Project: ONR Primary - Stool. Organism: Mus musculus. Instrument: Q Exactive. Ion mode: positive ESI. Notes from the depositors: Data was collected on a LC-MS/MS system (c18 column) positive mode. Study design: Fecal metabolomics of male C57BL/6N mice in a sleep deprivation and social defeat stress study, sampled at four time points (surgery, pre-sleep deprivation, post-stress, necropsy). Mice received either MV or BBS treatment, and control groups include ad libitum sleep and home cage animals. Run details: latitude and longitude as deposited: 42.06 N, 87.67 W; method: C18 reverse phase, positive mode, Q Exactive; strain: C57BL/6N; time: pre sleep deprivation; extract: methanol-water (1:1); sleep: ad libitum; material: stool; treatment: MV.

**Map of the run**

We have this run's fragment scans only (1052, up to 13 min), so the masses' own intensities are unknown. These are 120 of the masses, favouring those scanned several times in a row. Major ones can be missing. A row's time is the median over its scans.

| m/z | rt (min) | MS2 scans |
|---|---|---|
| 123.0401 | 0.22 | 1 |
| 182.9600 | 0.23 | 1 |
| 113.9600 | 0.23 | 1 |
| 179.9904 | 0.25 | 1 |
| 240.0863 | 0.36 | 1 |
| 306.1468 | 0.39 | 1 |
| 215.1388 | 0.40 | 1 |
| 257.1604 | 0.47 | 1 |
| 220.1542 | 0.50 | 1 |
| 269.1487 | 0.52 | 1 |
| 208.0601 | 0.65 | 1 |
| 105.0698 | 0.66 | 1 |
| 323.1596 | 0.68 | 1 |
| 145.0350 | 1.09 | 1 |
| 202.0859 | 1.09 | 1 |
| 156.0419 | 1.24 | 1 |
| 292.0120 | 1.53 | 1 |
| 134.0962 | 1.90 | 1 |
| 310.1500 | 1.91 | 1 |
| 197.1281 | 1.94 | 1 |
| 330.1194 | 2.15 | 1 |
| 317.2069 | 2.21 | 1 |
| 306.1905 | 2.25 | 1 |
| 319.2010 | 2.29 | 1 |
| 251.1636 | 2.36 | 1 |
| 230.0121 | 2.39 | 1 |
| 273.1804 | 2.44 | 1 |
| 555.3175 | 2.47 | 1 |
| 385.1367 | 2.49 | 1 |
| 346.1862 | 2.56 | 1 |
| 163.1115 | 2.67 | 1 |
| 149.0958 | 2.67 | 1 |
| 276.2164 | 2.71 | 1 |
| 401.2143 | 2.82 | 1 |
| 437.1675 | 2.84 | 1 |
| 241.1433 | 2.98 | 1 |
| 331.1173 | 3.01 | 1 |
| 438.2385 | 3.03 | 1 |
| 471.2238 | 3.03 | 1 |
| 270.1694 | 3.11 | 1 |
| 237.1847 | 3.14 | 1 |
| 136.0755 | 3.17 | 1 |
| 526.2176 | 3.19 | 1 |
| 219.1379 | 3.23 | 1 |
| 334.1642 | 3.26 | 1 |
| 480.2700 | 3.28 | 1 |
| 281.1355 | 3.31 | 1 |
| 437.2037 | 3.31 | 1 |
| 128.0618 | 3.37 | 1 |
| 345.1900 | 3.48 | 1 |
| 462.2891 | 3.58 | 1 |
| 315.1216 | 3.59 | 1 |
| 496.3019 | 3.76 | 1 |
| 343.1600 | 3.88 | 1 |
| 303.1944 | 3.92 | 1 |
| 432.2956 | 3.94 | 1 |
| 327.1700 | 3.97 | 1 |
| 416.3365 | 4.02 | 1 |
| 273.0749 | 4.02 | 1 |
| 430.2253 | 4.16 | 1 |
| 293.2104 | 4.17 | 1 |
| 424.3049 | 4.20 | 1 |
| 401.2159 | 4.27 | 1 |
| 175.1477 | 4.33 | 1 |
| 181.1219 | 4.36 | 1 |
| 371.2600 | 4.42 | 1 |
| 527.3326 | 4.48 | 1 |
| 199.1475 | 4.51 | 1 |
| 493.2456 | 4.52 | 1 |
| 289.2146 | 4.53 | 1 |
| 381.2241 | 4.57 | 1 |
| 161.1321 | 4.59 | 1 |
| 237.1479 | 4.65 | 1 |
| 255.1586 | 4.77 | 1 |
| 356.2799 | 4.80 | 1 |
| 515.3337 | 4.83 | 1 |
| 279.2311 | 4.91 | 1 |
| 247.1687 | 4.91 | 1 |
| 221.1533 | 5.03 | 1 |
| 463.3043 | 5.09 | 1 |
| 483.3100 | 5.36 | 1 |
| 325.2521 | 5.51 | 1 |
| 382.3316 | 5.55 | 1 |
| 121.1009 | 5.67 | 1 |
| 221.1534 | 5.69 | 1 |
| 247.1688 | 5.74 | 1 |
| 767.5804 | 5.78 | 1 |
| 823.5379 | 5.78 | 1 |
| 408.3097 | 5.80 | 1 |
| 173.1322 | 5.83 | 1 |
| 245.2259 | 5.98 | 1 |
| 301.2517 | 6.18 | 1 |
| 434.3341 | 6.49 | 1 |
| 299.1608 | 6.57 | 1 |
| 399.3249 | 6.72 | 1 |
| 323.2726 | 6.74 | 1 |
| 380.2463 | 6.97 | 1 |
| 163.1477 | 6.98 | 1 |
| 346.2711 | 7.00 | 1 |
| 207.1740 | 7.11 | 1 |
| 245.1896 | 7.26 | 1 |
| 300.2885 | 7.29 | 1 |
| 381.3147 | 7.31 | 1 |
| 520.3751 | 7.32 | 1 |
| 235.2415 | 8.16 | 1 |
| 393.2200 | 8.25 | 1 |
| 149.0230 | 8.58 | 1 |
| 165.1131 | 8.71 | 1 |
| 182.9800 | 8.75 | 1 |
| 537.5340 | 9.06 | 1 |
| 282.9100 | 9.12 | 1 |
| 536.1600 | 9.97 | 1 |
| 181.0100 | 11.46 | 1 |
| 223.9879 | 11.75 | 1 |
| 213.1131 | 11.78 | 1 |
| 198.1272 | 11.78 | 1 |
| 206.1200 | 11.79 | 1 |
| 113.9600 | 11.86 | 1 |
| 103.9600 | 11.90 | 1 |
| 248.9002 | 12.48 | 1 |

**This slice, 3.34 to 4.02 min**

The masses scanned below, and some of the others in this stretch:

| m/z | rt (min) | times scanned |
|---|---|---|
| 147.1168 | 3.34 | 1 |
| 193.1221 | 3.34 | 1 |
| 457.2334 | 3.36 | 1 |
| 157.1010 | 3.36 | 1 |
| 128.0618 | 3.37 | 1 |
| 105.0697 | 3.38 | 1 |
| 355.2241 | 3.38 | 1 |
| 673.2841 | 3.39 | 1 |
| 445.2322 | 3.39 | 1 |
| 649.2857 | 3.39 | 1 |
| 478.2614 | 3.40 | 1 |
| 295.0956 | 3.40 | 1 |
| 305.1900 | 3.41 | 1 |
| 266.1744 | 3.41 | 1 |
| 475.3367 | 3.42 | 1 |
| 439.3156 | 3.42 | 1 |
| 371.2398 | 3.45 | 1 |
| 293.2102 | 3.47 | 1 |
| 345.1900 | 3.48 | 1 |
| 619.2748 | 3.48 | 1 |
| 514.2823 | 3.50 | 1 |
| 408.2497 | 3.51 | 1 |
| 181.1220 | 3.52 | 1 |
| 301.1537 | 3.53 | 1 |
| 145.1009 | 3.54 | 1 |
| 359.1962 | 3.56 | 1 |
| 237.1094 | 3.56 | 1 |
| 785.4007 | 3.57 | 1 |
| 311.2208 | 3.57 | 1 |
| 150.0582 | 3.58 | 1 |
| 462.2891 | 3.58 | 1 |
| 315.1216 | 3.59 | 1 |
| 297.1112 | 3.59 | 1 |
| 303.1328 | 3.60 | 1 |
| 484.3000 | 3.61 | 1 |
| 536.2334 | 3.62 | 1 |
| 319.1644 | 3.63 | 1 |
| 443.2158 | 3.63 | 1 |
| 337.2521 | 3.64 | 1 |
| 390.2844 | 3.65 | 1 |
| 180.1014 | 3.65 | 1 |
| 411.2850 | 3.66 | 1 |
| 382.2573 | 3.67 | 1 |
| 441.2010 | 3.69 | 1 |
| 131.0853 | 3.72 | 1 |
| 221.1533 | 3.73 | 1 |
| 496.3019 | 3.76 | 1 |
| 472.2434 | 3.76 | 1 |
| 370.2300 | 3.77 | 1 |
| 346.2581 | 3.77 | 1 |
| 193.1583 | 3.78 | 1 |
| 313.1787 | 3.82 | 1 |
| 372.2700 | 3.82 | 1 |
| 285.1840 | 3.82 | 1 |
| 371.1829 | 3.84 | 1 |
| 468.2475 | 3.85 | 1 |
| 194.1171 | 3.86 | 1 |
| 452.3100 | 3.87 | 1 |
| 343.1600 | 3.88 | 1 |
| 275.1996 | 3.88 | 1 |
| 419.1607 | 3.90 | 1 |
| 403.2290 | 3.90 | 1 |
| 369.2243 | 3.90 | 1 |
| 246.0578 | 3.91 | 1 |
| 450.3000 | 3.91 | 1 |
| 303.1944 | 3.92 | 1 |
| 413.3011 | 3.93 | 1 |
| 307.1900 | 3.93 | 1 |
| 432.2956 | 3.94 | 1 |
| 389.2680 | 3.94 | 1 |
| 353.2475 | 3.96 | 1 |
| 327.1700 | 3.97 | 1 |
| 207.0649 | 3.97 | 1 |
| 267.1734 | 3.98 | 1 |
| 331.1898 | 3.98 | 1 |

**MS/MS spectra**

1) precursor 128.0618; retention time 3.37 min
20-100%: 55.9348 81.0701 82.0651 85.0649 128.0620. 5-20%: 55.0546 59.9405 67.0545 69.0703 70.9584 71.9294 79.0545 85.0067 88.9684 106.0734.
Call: By mass alone: 79.0545 C6H7+, 67.0545 C5H7+.

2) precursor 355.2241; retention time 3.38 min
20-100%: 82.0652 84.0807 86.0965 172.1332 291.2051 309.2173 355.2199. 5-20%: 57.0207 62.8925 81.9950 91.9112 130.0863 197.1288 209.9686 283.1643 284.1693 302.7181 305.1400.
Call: By mass alone: 172.1332 C9H18NO2+, 130.0863 C6H12NO2+, 86.0965 C5H12N+, 84.0807 C5H10N+, 82.0652 C5H8N+.

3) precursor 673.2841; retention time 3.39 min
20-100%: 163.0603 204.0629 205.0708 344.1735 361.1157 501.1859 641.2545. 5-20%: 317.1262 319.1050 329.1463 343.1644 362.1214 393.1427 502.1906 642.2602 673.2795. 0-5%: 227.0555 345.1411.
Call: C34H42N4NaO9+; most likely C34H42N4O9 as [M+Na]+. No structure assigned. A better scan would help confirm this. Confidence 0.70.
Peak formulas, by exact mass:
- 204.0629: C9H11NNaO3+
- 317.1262: C18H18N2NaO2+
- 319.1050: C17H16N2NaO3+
- 343.1644: C19H23N2O4+
- 344.1735: C20H23N3NaO+
- 361.1157: C19H18N2NaO4+
- 641.2545: C33H38N4NaO8+ (CH4O lost)
- 673.2795: C34H42N4NaO9+ (precursor)

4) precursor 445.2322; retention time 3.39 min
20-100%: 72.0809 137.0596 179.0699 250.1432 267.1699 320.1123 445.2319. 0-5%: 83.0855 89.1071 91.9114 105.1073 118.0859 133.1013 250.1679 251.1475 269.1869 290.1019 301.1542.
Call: [M+H]+ of C24H32N2O6; best candidate, uncertain: JBIR-94, COc1cc(CCC(=O)NCCCCNC(=O)CCc2ccc(O)c(OC)c2)ccc1O. Confidence 0.68.
Peak formulas, by exact mass:
- 72.0809: C4H10N+
- 83.0855: C6H11+
- 118.0859: C5H12NO2+
- 137.0596: C8H9O2+
- 179.0699: C10H11O3+
- 250.1432: C14H20NO3+ (C10H13NO3 lost)
- 267.1699: C14H23N2O3+ (C10H10O3 lost)
- 290.1019: C15H16NO5+ (C9H17NO lost)
- 320.1123: C16H18NO6+ (C8H15N lost)
- 445.2319: C24H33N2O6+ (precursor)
Structure candidates for C24H32N2O6 [M+H]+, most likely first:
- JBIR-94, COc1cc(CCC(=O)NCCCCNC(=O)CCc2ccc(O)c(OC)c2)ccc1O (68%)
- something else (32%)

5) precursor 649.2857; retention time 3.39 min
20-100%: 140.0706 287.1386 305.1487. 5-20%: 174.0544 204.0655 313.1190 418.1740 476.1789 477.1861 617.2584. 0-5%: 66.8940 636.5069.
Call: Tentative composition C34H41N4O9+. Confidence 0.61.
Peak formulas, by exact mass:
- 140.0706: C7H10NO2+
- 174.0544: C10H8NO2+
- 204.0655: C11H10NO3+
- 287.1386: C16H19N2O3+
- 305.1487: C16H21N2O4+
- 313.1190: C17H17N2O4+
- 418.1740: C24H24N3O4+
- 477.1861: C23H29N2O9+ (C11H12N2 lost)
- 617.2584: C33H37N4O8+ (CH4O lost)

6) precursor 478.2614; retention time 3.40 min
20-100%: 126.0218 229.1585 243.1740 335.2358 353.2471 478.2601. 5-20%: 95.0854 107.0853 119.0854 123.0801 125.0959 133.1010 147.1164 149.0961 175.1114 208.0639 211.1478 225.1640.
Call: C26H40NO5S+; most likely C26H43NO7S as [M+H-2H2O]+. No structure assigned. Confidence 0.74. Likely class: Steroids and steroid derivatives.
Peak formulas, by exact mass:
- 95.0854: C7H11+
- 107.0853: C8H11+
- 119.0854: C9H11+
- 123.0801: C8H11O+
- 125.0959: C8H13O+
- 126.0218: C2H8NO3S+
- 133.1010: C10H13+
- 147.1164: C11H15+
- 149.0961: C10H13O+
- 175.1114: C12H15O+
- 208.0639: C7H14NO4S+
- 211.1478: C16H19+
- 225.1640: C17H21+
- 229.1585: C16H21O+
- 243.1740: C17H23O+
- 335.2358: C24H31O+
- 353.2471: C24H33O2+ (C2H7NO3S lost)
- 478.2601: C26H40NO5S+ (precursor)
Structure candidates, most likely first:
- CC(CCC(=O)NCCS(=O)(=O)O)C1CCC2C3C=CC4CC(=O)CCC4(C)C3CC(O)C12C as [M+H-H2O]+ (in silico) (7%)
- CC(CCC(=O)NCCS(=O)(=O)O)C1CCC2=C3CCC4CC(=O)CCC4(C)C3C=CC21C as [M+H]+ (in silico) (4%)
- something else (89%)

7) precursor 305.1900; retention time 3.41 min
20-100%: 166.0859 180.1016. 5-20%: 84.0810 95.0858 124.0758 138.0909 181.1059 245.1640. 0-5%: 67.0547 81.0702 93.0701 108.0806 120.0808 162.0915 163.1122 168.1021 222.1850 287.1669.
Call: By mass alone: 95.0858 C7H11+, 84.0810 C5H10N+.

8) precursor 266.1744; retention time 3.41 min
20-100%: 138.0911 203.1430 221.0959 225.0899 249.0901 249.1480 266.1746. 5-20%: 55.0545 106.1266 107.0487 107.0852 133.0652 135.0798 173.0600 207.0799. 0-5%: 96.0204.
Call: Tentative composition C15H24NO3+.

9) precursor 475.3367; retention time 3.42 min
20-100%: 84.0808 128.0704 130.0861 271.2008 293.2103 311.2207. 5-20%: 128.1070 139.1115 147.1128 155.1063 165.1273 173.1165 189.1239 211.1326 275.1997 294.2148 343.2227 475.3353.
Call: Tentative composition C24H47N2O7+. Confidence 0.59.
Peak formulas, by exact mass:
- 84.0808: C5H10N+
- 128.0704: C6H10NO2+
- 128.1070: C7H14NO+
- 130.0861: C6H12NO2+
- 139.1115: C9H15O+
- 147.1128: C6H15N2O2+
- 155.1063: C9H15O2+
- 165.1273: C11H17O+
- 173.1165: C9H17O3+
- 189.1239: C8H17N2O3+
- 211.1326: C12H19O3+
- 271.2008: C14H27N2O3+
- 311.2207: C18H31O4+ (C6H16N2O3 lost)
- 343.2227: C17H31N2O5+ (C7H16O2 lost)
- 475.3353: C24H47N2O7+ (precursor)

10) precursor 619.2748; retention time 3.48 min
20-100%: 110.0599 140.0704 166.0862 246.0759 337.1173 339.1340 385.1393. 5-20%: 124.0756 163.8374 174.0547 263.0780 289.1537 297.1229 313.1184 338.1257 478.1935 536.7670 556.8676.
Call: C33H39N4O8+; most likely C33H38N4O8 as [M+H]+. No structure assigned. Confidence 0.90. Likely class: Tetrapyrroles and derivatives.
Peak formulas, by exact mass:
- 110.0599: C6H8NO+
- 124.0756: C7H10NO+
- 140.0704: C7H10NO2+
- 166.0862: C9H12NO2+
- 174.0547: C10H8NO2+
- 246.0759: C13H12NO4+
- 263.0780: C11H11N4O4+
- 289.1537: C16H21N2O3+
- 297.1229: C17H17N2O3+
- 313.1184: C17H17N2O4+
- 337.1173: C19H17N2O4+
- 338.1257: C19H18N2O4+•
- 339.1340: C19H19N2O4+
- 385.1393: C20H21N2O6+

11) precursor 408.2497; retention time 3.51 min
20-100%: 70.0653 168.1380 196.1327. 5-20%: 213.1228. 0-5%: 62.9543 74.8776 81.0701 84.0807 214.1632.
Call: C21H34N3O5+; most likely C21H33N3O5 as [M+H]+. No structure assigned. Confidence 0.99.
Peak formulas, by exact mass:
- 70.0653: C4H8N+
- 168.1380: C10H18NO+
- 196.1327: C11H18NO2+
- 213.1228: C10H17N2O3+ (C11H17NO2 lost)
Structure candidates for C21H33N3O5 [M+H]+, most likely first:
- CC(C)CCC(=O)N1CCCC1C(=O)N1CCCC1C(=O)N1CCCC1C(=O)O (in silico) (20%)
- something else (80%)

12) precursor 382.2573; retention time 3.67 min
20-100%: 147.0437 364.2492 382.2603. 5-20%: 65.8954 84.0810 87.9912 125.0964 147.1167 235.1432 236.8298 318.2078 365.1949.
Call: Tentative composition C21H36NO5+. Confidence 0.81.
Peak formulas, by exact mass:
- 84.0810: C5H10N+
- 125.0964: C8H13O+
- 147.0437: C9H7O2+
- 147.1167: C11H15+
- 364.2492: C21H34NO4+ (H2O lost)
- 382.2603: C21H36NO5+ (precursor)

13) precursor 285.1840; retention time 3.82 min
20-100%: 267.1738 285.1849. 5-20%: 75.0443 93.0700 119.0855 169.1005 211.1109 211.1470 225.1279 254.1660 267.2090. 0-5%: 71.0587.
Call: The ion is C19H25O2+. Confidence 0.99.
Peak formulas, by exact mass:
- 75.0443: C3H7O2+
- 93.0700: C7H9+ (C12H16O2 lost)
- 119.0855: C9H11+ (C10H14O2 lost)
- 169.1005: C13H13+ (C6H12O2 lost)
- 211.1109: C15H15O+ (C4H10O lost)
- 211.1470: C16H19+ (C3H6O2 lost)
- 225.1279: C16H17O+ (C3H8O lost)
- 254.1660: C18H22O+•
- 267.1738: C19H23O+ (H2O lost)
- 285.1849: C19H25O2+ (precursor)

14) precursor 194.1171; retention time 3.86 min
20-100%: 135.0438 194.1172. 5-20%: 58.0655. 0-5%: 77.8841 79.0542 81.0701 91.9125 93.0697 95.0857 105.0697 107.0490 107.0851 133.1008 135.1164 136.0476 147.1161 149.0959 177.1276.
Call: The ion is C11H16NO2+. Confidence 1.00.
Peak formulas, by exact mass:
- 58.0655: C3H8N+ (C8H8O2 lost)
- 81.0701: C6H9+ (C5H7NO2 lost)
- 95.0857: C7H11+ (C4H5NO2 lost)
- 107.0851: C8H11+ (C3H5NO2 lost)
- 133.1008: C10H13+ (CH3NO2 lost)
- 135.0438: C8H7O2+ (C3H9N lost)
- 194.1172: C11H16NO2+ (precursor)

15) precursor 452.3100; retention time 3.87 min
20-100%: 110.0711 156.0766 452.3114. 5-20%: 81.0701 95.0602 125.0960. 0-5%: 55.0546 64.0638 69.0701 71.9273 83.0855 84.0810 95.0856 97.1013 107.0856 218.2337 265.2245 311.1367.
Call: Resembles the [M+H-H2O]+ spectrum of His-CA (CC(CCC(=O)NC(Cc1c[nH]cn1)C(=O)O)C1CCC2C3C(O)CC4CC(O)CCC4(C)C3CC(O)C12C, m/z 528.3432); the precursor differs by -C6H4. 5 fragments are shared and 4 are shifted. That gives C24H42N3O5+. The link is tentative.
Peak formulas, by exact mass:
- 55.0546: C4H7+
- 69.0701: C5H9+
- 81.0701: C6H9+
- 83.0855: C6H11+
- 95.0602: C5H7N2+
- 95.0856: C7H11+
- 107.0856: C8H11+
- 110.0711: C5H8N3+
- 125.0960: C8H13O+
- 156.0766: C6H10N3O2+
- 452.3114: C24H42N3O5+ (precursor)

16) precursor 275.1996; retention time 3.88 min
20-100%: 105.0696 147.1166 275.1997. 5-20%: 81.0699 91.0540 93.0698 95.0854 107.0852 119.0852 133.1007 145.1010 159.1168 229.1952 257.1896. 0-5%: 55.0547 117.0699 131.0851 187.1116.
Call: The ion is C18H27O2+. Confidence 1.00. Likely class: Fatty Acyls.
Peak formulas, by exact mass:
- 55.0547: C4H7+
- 81.0699: C6H9+ (C12H18O2 lost)
- 91.0540: C7H7+ (C11H20O2 lost)
- 93.0698: C7H9+ (C11H18O2 lost)
- 95.0854: C7H11+ (C11H16O2 lost)
- 105.0696: C8H9+ (C10H18O2 lost)
- 107.0852: C8H11+ (C10H16O2 lost)
- 117.0699: C9H9+ (C9H18O2 lost)
- 119.0852: C9H11+ (C9H16O2 lost)
- 131.0851: C10H11+ (C8H16O2 lost)
- 133.1007: C10H13+ (C8H14O2 lost)
- 145.1010: C11H13+ (C7H14O2 lost)
- 147.1166: C11H15+ (C7H12O2 lost)
- 159.1168: C12H15+ (C6H12O2 lost)
- 187.1116: C13H15O+ (C5H12O lost)
- 229.1952: C17H25+ (CH2O2 lost)
- 257.1896: C18H25O+ (H2O lost)
- 275.1997: C18H27O2+ (precursor)

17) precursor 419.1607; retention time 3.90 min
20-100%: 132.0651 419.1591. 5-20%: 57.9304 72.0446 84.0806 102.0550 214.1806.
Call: C19H28N2NaO5S+; most likely C19H28N2O5S as [M+Na]+. No structure assigned. A better scan would help confirm this. Confidence 0.88.
Peak formulas, by exact mass:
- 72.0446: C3H6NO+
- 84.0806: C5H10N+
- 102.0550: C4H8NO2+
- 132.0651: C5H10NO3+
- 214.1806: C12H24NO2+
- 419.1591: C19H28N2NaO5S+ (precursor)
Structure candidates for C19H28N2O5S [M+Na]+, most likely first:
- CC(C)(CO)C(O)C(=O)NCCC(=O)NCCSC(=O)Cc1ccccc1 (in silico) (17%)
- something else (83%)

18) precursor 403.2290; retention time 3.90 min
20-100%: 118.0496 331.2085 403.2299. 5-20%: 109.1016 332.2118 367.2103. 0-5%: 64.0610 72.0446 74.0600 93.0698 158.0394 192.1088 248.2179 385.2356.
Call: C18H36NaO8+; most likely C18H36O8 as [M+Na]+. No structure assigned. Confidence 0.93. Likely class: Carboxylic acids and derivatives.
Peak formulas, by exact mass:
- 93.0698: C7H9+
- 109.1016: C8H13+
- 331.2085: C15H32NaO6+ (C3H4O2 lost)
- 403.2299: C18H36NaO8+ (precursor)

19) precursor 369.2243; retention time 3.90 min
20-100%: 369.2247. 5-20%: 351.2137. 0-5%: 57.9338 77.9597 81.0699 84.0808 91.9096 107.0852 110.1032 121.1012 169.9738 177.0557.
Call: Losses from the precursor: H2O to 351.2137. By mass alone: 121.1012 C9H13+, 107.0852 C8H11+, 84.0808 C5H10N+, 81.0699 C6H9+.

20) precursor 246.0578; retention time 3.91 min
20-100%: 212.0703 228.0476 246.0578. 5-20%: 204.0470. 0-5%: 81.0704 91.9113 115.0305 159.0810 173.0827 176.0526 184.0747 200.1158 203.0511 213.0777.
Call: C13H12NO2S+; most likely C13H11NO2S as [M+H]+. No structure assigned. Confidence 0.94.
Peak formulas, by exact mass:
- 176.0526: C10H10NS+ (C3H2O2 lost)
- 184.0747: C12H10NO+ (CH2OS lost)
- 204.0470: C11H10NOS+ (C2H2O lost)
- 212.0703: C13H10NO2+ (H2S lost)
- 228.0476: C13H10NOS+ (H2O lost)
- 246.0578: C13H12NO2S+ (precursor)

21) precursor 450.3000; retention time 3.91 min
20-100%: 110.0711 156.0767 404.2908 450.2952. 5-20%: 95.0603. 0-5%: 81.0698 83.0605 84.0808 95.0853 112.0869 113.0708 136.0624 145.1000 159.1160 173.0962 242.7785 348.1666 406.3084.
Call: By mass alone: 156.0767 C6H10N3O2+, 112.0869 C5H10N3+, 110.0711 C5H8N3+, 95.0603 C5H7N2+.

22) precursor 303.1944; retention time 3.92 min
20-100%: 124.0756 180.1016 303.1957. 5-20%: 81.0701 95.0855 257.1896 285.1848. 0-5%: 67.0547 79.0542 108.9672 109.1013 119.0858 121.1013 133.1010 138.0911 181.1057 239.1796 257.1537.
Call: The ion is C19H27O3+. A better scan would help confirm this. Much of the strong signal is not assigned to this ion.

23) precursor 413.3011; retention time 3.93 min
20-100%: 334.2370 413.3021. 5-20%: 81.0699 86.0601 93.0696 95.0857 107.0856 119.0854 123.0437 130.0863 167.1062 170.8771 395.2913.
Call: Tentative composition C22H41N2O5+. A better scan would help confirm this. Confidence 0.78.
Peak formulas, by exact mass:
- 81.0699: C6H9+
- 86.0601: C4H8NO+
- 93.0696: C7H9+
- 95.0857: C7H11+
- 107.0856: C8H11+
- 119.0854: C9H11+
- 123.0437: C7H7O2+
- 130.0863: C6H12NO2+
- 167.1062: C10H15O2+
- 334.2370: C20H32NO3+
- 395.2913: C22H39N2O4+ (H2O lost)
- 413.3021: C22H41N2O5+ (precursor)

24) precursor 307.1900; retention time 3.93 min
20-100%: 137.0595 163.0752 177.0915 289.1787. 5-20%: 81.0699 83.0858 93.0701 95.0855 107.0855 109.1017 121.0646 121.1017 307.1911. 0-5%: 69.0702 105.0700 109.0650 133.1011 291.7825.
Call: The ion is C18H27O4+. Confidence 0.99.
Peak formulas, by exact mass:
- 69.0702: C5H9+
- 81.0699: C6H9+
- 83.0858: C6H11+
- 93.0701: C7H9+
- 95.0855: C7H11+
- 105.0700: C8H9+
- 107.0855: C8H11+
- 109.0650: C7H9O+ (C11H18O3 lost)
- 109.1017: C8H13+ (C10H14O4 lost)
- 121.0646: C8H9O+ (C10H18O3 lost)
- 121.1017: C9H13+ (C9H14O4 lost)
- 133.1011: C10H13+ (C8H14O4 lost)
- 137.0595: C8H9O2+ (C10H18O2 lost)
- 163.0752: C10H11O2+ (C8H16O2 lost)
- 177.0915: C11H13O2+ (C7H14O2 lost)
- 289.1787: C18H25O3+ (H2O lost)
- 307.1911: C18H27O4+ (precursor)

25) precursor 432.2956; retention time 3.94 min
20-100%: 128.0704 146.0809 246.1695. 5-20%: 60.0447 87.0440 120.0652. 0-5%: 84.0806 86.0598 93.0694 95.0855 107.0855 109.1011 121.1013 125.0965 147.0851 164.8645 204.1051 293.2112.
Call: Tentative composition C22H42NO7+. A better scan would help confirm this. Confidence 0.73.
Peak formulas, by exact mass:
- 60.0447: C2H6NO+
- 87.0440: C4H7O2+
- 120.0652: C4H10NO3+
- 128.0704: C6H10NO2+
- 146.0809: C6H12NO3+
- 246.1695: C12H24NO4+ (C10H18O3 lost)

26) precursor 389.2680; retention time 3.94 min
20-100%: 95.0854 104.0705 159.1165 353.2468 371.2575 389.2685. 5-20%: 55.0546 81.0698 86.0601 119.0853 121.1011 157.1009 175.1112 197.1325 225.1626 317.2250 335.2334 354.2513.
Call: Tentative composition C24H37O4+. Confidence 0.76. Likely class: Steroids and steroid derivatives.
Peak formulas, by exact mass:
- 55.0546: C4H7+
- 81.0698: C6H9+
- 95.0854: C7H11+
- 119.0853: C9H11+
- 121.1011: C9H13+
- 157.1009: C12H13+
- 159.1165: C12H15+
- 175.1112: C12H15O+
- 197.1325: C15H17+ (C9H20O4 lost)
- 225.1626: C17H21+ (C7H16O4 lost)
- 317.2250: C24H29+
- 353.2468: C24H33O2+ (2 H2O lost)
- 371.2575: C24H35O3+ (H2O lost)
- 389.2685: C24H37O4+ (precursor)

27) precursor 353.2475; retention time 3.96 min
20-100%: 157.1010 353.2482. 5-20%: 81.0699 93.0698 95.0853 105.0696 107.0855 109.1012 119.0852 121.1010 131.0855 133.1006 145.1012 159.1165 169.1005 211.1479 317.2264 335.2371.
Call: Tentative composition C24H33O2+. Confidence 0.81.
Peak formulas, by exact mass:
- 81.0699: C6H9+
- 93.0698: C7H9+
- 95.0853: C7H11+
- 105.0696: C8H9+
- 107.0855: C8H11+
- 109.1012: C8H13+
- 119.0852: C9H11+
- 121.1010: C9H13+
- 131.0855: C10H11+
- 133.1006: C10H13+
- 145.1012: C11H13+
- 157.1010: C12H13+ (C12H20O2 lost)
- 159.1165: C12H15+ (C12H18O2 lost)
- 169.1005: C13H13+ (C11H20O2 lost)
- 211.1479: C16H19+ (C8H14O2 lost)
- 317.2264: C24H29+ (2 H2O lost)
- 335.2371: C24H31O+ (H2O lost)
- 353.2482: C24H33O2+ (precursor)

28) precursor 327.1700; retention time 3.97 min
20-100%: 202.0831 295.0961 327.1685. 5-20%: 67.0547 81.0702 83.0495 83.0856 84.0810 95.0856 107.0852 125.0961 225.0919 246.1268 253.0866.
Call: By mass alone: 125.0961 C8H13O+, 107.0852 C8H11+, 95.0856 C7H11+, 84.0810 C5H10N+, 83.0856 C6H11+, 83.0495 C5H7O+, 81.0702 C6H9+, 67.0547 C5H7+.

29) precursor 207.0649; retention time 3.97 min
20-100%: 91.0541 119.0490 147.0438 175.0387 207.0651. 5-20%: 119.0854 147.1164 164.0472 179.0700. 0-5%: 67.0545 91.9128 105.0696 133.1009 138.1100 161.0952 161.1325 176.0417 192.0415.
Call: Neutral formula C11H12O5 ([M+H-H2O]+); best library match Sinapic acid, SMILES COc1cc(C=CC(=O)O)cc(OC)c1O.
Peak formulas, by exact mass:
- 91.0541: C7H7+ benzyl/tropylium
- 119.0490: C8H7O+ (C3H4O3 lost)
- 147.0438: C9H7O2+ coumaroyl acylium
- 175.0387: C10H7O3+ (CH4O lost)
- 179.0700: C10H11O3+ (CO lost)
- 207.0651: C11H11O4+ (precursor)

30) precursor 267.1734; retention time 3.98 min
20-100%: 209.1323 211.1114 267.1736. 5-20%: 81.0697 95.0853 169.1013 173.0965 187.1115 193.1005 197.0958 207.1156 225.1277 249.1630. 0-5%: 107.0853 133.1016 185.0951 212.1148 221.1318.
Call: The ion is C19H23O+. Confidence 0.99.
Peak formulas, by exact mass:
- 81.0697: C6H9+ (C13H14O lost)
- 95.0853: C7H11+ (C12H12O lost)
- 107.0853: C8H11+ (C11H12O lost)
- 133.1016: C10H13+ (C9H10O lost)
- 169.1013: C13H13+ (C6H10O lost)
- 173.0965: C12H13O+ (C7H10 lost)
- 185.0951: C13H13O+ (C6H10 lost)
- 187.1115: C13H15O+ (C6H8 lost)
- 193.1005: C15H13+ (C4H10O lost)
- 197.0958: C14H13O+ (C5H10 lost)
- 207.1156: C16H15+ (C3H8O lost)
- 209.1323: C16H17+ (C3H6O lost)
- 211.1114: C15H15O+ (C4H8 lost)
- 221.1318: C17H17+ (C2H6O lost)
- 225.1277: C16H17O+ (C3H6 lost)
- 249.1630: C19H21+ (H2O lost)
- 267.1736: C19H23O+ (precursor)

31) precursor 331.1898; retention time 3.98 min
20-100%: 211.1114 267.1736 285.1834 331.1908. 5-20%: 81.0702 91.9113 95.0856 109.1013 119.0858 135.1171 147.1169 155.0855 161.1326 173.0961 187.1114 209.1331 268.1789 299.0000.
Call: C20H27O4+; most likely C20H26O4 as [M+H]+. No structure assigned. Confidence 0.82.
Peak formulas, by exact mass:
- 81.0702: C6H9+
- 95.0856: C7H11+
- 109.1013: C8H13+
- 119.0858: C9H11+
- 135.1171: C10H15+ (C10H12O4 lost)
- 147.1169: C11H15+ (C9H12O4 lost)
- 155.0855: C12H11+ (C8H16O4 lost)
- 161.1326: C12H17+ (C8H10O4 lost)
- 173.0961: C12H13O+ (C8H14O3 lost)
- 187.1114: C13H15O+ (C7H12O3 lost)
- 209.1331: C16H17+ (C4H10O4 lost)
- 211.1114: C15H15O+ (C5H12O3 lost)
- 267.1736: C19H23O+ (CH2O2 + H2O lost)
- 285.1834: C19H25O2+ (CH2O2 lost)
- 331.1908: C20H27O4+ (precursor)
Structure candidates for C20H26O4 [M+H]+, most likely first:
- 15-Hydroxy-7-oxodehydroabietic acid, CC(C)(O)c1ccc2c(c1)C(=O)CC1C(C)(C(=O)O)CCCC21C (34%)
- C=C1C(=O)C23CCC4C(C)(C(=O)O)CCCC4(C)C2=CCC1(O)C3 (9%)
- C=C(CO)c1ccc2c(c1)C(O)CC1C(C)(C(=O)O)CCCC21C (7%)
- C=C1C(=O)C23CC1CC=C2C1(C)CCCC(C)(C(=O)O)C1C(O)C3 (4%)
- something else (46%)

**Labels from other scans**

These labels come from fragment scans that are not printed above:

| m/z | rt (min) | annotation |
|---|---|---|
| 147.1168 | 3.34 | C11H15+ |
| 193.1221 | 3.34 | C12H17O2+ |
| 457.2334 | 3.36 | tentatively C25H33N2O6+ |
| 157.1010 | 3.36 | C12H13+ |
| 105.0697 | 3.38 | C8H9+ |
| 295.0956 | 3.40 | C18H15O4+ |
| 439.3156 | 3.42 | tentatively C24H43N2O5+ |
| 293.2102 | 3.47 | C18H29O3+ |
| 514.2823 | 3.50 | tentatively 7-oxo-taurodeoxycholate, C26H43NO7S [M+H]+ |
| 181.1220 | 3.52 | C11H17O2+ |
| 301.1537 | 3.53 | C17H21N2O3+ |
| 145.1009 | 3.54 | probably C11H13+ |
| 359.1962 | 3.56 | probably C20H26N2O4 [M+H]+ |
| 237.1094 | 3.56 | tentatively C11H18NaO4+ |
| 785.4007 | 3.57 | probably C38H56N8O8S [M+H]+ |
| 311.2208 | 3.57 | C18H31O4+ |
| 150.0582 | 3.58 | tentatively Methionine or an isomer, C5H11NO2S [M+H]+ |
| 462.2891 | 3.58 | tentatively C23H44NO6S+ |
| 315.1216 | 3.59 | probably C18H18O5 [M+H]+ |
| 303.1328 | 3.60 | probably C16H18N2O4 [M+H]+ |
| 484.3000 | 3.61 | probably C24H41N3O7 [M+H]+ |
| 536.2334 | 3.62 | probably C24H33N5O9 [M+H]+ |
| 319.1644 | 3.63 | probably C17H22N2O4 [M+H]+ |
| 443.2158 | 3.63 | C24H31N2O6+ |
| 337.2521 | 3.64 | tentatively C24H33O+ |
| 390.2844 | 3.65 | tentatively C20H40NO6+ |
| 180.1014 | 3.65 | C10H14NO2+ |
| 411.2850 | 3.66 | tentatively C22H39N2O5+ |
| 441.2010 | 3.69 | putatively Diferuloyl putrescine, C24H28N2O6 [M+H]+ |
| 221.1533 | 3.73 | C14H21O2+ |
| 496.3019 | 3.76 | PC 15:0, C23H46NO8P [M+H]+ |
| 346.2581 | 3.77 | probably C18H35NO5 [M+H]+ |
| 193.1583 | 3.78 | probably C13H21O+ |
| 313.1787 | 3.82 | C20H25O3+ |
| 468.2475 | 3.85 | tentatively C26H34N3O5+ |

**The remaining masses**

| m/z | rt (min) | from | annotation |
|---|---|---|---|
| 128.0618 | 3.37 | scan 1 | no label |
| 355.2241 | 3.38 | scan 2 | no label |
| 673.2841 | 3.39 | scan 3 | probably C34H42N4O9 [M+Na]+ |
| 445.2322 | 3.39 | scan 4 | tentatively JBIR-94, C24H32N2O6 [M+H]+ |
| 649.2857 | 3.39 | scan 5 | tentatively C34H41N4O9+ |
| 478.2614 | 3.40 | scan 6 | probably C26H43NO7S [M+H-2H2O]+ |
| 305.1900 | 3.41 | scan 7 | no label |
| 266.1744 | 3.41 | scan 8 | tentatively C15H24NO3+ |
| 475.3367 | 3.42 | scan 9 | tentatively C24H47N2O7+ |
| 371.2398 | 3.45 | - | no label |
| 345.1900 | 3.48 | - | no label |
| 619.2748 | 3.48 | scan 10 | probably C33H38N4O8 [M+H]+ |
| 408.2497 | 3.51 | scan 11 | probably C21H33N3O5 [M+H]+ |
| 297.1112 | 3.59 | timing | probably [M+H-H2O]+ of the molecule that gives 315.1216 (C18H18O5) |
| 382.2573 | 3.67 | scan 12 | tentatively C21H36NO5+ |
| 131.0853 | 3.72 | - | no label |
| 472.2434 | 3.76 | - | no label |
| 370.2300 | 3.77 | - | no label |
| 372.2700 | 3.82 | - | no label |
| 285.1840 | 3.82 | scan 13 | C19H25O2+ |
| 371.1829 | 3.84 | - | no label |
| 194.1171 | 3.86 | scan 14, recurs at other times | C11H16NO2+ (perhaps background, or a peak's tail) |
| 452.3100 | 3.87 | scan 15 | C24H42N3O5+ |
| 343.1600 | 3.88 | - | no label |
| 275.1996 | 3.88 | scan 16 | C18H27O2+ |
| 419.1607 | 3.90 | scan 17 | probably C19H28N2O5S [M+Na]+ |
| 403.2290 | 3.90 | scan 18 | probably C18H36O8 [M+Na]+ |
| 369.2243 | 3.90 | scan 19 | no label |
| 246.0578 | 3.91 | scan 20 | probably C13H11NO2S [M+H]+ |
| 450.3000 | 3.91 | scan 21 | no label |
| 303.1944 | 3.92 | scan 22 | probably C19H27O3+ (the spectrum may be mixed) |
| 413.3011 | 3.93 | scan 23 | tentatively C22H41N2O5+ |
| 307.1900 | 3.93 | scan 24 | C18H27O4+ |
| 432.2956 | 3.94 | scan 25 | tentatively C22H42NO7+ |
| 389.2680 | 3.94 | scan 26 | tentatively C24H37O4+ |
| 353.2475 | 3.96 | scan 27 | tentatively C24H33O2+ |
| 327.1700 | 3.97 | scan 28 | no label |
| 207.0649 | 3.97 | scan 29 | putatively Sinapic acid, C11H12O5 [M+H-H2O]+ |
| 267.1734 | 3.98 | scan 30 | C19H23O+ |
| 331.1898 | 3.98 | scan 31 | probably C20H26O4 [M+H]+ |

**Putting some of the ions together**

- At 3.59 min, 2 masses probably come from one molecule, C18H18O5: 315.1216 [M+H]+ and 297.1112 [M+H-H2O]+.